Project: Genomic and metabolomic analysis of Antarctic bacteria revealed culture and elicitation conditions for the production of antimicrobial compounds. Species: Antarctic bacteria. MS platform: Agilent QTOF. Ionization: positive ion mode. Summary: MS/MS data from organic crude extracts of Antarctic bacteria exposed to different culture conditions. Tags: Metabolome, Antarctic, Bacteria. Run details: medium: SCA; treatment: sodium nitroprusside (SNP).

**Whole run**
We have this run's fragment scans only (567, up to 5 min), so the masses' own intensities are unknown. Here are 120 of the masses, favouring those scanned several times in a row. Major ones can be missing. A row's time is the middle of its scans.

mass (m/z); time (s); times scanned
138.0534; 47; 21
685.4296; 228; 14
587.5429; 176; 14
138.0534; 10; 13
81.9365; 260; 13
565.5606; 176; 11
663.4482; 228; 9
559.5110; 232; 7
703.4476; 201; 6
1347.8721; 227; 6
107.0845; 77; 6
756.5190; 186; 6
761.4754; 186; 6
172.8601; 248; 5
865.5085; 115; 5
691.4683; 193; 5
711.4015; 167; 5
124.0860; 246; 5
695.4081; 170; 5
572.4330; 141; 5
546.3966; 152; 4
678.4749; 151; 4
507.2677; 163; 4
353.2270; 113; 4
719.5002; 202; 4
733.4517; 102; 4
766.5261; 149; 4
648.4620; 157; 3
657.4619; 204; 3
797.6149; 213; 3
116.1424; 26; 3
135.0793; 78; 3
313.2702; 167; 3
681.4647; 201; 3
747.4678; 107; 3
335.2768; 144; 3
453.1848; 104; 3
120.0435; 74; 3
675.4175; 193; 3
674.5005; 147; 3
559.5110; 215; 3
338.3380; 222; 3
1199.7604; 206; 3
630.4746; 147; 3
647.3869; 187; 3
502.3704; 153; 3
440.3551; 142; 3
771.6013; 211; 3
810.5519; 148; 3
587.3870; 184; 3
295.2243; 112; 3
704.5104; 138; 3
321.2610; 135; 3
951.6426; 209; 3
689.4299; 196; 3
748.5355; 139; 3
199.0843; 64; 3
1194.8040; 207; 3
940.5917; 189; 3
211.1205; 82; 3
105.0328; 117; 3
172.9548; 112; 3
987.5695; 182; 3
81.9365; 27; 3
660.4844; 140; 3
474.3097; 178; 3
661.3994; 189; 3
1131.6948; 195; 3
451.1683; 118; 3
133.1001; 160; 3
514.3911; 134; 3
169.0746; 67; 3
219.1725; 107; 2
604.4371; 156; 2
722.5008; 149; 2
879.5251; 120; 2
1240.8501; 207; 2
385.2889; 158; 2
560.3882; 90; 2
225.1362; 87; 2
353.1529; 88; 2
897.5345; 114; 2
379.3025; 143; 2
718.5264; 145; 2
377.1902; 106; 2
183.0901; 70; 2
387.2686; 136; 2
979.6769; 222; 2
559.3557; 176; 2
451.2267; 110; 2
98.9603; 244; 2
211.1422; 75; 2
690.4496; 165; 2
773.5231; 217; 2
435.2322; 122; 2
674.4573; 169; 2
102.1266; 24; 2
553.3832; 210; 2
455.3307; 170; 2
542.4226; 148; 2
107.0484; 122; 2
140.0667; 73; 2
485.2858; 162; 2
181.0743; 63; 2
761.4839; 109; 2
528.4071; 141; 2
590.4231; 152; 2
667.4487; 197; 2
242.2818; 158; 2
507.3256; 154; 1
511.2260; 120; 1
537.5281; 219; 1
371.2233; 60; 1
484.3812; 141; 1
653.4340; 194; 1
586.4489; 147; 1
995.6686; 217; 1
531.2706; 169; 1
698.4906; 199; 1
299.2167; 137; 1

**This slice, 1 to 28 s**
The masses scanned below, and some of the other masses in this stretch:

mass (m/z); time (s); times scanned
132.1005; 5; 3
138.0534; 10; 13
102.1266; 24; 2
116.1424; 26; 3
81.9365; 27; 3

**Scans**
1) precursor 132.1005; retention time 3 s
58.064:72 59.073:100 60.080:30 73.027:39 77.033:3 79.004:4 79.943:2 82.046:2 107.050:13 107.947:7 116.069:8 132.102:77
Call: Likely formula C6H13NO2 ([M+H]+, ion C6H14NO2+). (p = 0.89).
Peak assignments: 58.064: C3H8N+ (C3H6O2 lost); 60.080: C3H10N+ (C3H4O2 lost); 73.027: C3H5O2+ (C3H9N lost); 116.069: C5H10NO2+ (CH4 lost); 132.102: C6H14NO2+ (precursor)
Ranked candidates for C6H13NO2 [M+H]+: Beta-alanine betaine, C[N+](C)(C)CCC(=O)[O-] (0.55); other (0.45)

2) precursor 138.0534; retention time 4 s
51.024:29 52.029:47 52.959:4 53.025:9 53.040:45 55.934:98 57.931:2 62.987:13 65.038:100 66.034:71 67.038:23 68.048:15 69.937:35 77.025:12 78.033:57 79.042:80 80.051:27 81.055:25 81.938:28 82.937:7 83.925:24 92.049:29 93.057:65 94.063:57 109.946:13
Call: Tentatively Trigonelline, C[n+]1cccc(C(=O)[O-])c1 (C7H8NO2, [M]+). (p = 0.57). Likely class: Pyridines and derivatives.
Peak assignments: 51.024: C4H3+ (C3H5NO2 lost); 53.040: C4H5+ (C3H3NO2 lost); 65.038: C5H5+ (C2H3NO2 lost); 66.034: C4H4N+ (C3H4O2 lost); 68.048: C4H6N+ (C3H2O2 lost); 78.033: C5H4N+ (C2H4O2 lost); 80.051: C5H6N+ (C2H2O2 lost); 92.049: C6H6N+ (CH2O2 lost)
Ranked candidates: Trigonelline, C[n+]1cccc(C(=O)[O-])c1 as [M]+ (0.57); Homarine, C[n+]1ccccc1C(=O)[O-] as [M+H]+ (0.08); other (0.35)

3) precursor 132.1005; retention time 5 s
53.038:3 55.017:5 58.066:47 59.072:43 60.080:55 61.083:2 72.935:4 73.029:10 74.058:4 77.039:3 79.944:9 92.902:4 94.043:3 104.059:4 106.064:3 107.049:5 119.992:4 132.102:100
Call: Likely formula C6H13NO2 ([M+H]+, ion C6H14NO2+). (p = 0.87).
Peak assignments: 53.038: C4H5+; 55.017: C3H3O+; 58.066: C3H8N+ (C3H6O2 lost); 60.080: C3H10N+ (C3H4O2 lost); 73.029: C3H5O2+ (C3H9N lost); 74.058: C3H8NO+ (C3H6O lost); 132.102: C6H14NO2+ (precursor)
Ranked candidates for C6H13NO2 [M+H]+: Beta-alanine betaine, C[N+](C)(C)CCC(=O)[O-] (0.54); other (0.46)

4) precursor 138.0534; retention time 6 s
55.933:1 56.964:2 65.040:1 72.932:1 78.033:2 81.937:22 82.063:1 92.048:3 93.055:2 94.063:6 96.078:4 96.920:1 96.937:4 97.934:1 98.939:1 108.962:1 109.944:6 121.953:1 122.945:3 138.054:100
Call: Ion formula C7H8NO2+; adduct and structure open. A better scan would help confirm this.

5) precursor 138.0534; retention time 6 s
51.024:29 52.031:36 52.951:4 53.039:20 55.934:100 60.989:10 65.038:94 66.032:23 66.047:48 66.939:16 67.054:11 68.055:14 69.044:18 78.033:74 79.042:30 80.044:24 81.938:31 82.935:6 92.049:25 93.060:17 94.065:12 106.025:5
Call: Ion formula C7H8NO2+; adduct and structure open. (p = 1.00). Likely class: Pyridines and derivatives.
Peak assignments: 51.024: C4H3+ (C3H5NO2 lost); 53.039: C4H5+ (C3H3NO2 lost); 65.038: C5H5+ (C2H3NO2 lost); 67.054: C5H7+ (C2HNO2 lost); 78.033: C5H4N+ (C2H4O2 lost); 92.049: C6H6N+ (CH2O2 lost); 94.065: C6H8N+ (CO2 lost)

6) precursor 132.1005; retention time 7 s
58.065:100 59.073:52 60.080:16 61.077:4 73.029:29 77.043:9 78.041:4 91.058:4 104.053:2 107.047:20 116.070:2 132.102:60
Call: Likely formula C6H13NO2 ([M+H]+, ion C6H14NO2+). (p = 0.89).
Peak assignments: 58.065: C3H8N+ (C3H6O2 lost); 60.080: C3H10N+ (C3H4O2 lost); 73.029: C3H5O2+ (C3H9N lost); 132.102: C6H14NO2+ (precursor)
Ranked candidates for C6H13NO2 [M+H]+: Beta-alanine betaine, C[N+](C)(C)CCC(=O)[O-] (0.55); other (0.45)

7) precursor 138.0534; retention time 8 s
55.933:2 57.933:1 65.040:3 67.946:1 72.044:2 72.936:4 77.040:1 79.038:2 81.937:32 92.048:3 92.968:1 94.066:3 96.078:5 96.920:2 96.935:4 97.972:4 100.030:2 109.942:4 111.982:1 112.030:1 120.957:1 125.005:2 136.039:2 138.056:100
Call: Ion formula C7H8NO2+; adduct and structure open. A better scan would help confirm this.

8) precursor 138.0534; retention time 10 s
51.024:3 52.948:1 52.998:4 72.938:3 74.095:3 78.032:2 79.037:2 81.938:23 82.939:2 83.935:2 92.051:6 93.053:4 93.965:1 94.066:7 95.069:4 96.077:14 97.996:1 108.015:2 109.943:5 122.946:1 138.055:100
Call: Best ion formula, uncertain: C7H8NO2+.

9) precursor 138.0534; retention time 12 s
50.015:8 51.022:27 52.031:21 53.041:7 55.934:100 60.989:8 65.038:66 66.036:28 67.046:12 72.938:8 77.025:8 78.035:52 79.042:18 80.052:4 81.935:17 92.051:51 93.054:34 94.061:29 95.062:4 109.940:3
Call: Ion formula C7H8NO2+; adduct and structure open. A better scan would help confirm this. (p = 0.98).
Peak assignments: 51.022: C4H3+ (C3H5NO2 lost); 65.038: C5H5+ (C2H3NO2 lost); 78.035: C5H4N+ (C2H4O2 lost); 92.051: C6H6N+ (CH2O2 lost)

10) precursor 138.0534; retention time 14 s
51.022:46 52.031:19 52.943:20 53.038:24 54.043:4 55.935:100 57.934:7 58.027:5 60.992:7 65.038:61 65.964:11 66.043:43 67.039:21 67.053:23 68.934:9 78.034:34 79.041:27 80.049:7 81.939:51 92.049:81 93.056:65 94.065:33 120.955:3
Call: Ion formula C7H8NO2+; adduct and structure open. (p = 1.00).
Peak assignments: 51.022: C4H3+ (C3H5NO2 lost); 53.038: C4H5+ (C3H3NO2 lost); 58.027: C2H4NO+ (C5H4O lost); 65.038: C5H5+ (C2H3NO2 lost); 67.053: C5H7+ (C2HNO2 lost); 78.034: C5H4N+ (C2H4O2 lost); 80.049: C5H6N+ (C2H2O2 lost); 92.049: C6H6N+ (CH2O2 lost); 94.065: C6H8N+ (CO2 lost)

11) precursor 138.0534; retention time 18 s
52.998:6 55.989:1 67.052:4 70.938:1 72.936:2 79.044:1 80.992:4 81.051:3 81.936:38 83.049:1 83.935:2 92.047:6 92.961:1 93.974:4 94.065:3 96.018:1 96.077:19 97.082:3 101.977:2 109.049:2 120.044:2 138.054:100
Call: Best ion formula, uncertain: C7H8NO2+.

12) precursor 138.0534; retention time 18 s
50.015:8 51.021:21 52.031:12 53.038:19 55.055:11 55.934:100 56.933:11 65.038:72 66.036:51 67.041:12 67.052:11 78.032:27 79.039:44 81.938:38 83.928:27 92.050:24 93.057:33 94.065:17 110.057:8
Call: Ion formula C7H8NO2+; adduct and structure open. A better scan would help confirm this. Much of the strong signal is not assigned to this ion.

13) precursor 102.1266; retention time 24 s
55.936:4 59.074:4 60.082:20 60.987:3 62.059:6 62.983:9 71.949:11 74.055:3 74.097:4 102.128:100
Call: Best ion formula, uncertain: C6H16N+.

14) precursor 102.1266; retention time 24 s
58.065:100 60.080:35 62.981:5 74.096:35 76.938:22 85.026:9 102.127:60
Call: Likely formula C6H15N ([M+H]+, ion C6H16N+). (p = 0.85).
Peak assignments: 58.065: C3H8N+ (C3H8 lost); 60.080: C3H10N+ (C3H6 lost); 74.096: C4H12N+ (C2H4 lost); 102.127: C6H16N+ (precursor)
Ranked candidates for C6H15N [M+H]+: Triethylamine, CCN(CC)CC (0.21); hexylamine, CCCCCCN (0.16); methanidyl(3-methylbutyl)azanium, [CH2-][NH2+]CCC(C)C (0.11); 1,3-Dimethylbutylamine, CC(C)CC(C)N (0.04); N,N-dimethylbutylamine, CCCCN(C)C (0.03); other (0.45)

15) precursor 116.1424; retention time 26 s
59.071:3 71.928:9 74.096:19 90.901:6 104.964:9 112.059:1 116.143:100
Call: Ion formula C7H18N+; adduct and structure open.

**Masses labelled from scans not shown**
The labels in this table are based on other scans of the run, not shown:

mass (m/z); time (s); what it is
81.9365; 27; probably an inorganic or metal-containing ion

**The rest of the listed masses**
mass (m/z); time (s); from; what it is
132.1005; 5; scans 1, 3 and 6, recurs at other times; probably C6H13NO2 [M+H]+ (perhaps background, or a peak's tail)
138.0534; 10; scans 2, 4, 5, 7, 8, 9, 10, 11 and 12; tentatively Trigonelline, C7H8NO2 [M]+
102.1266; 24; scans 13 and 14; probably C6H15N [M+H]+
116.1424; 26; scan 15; probably C7H18N+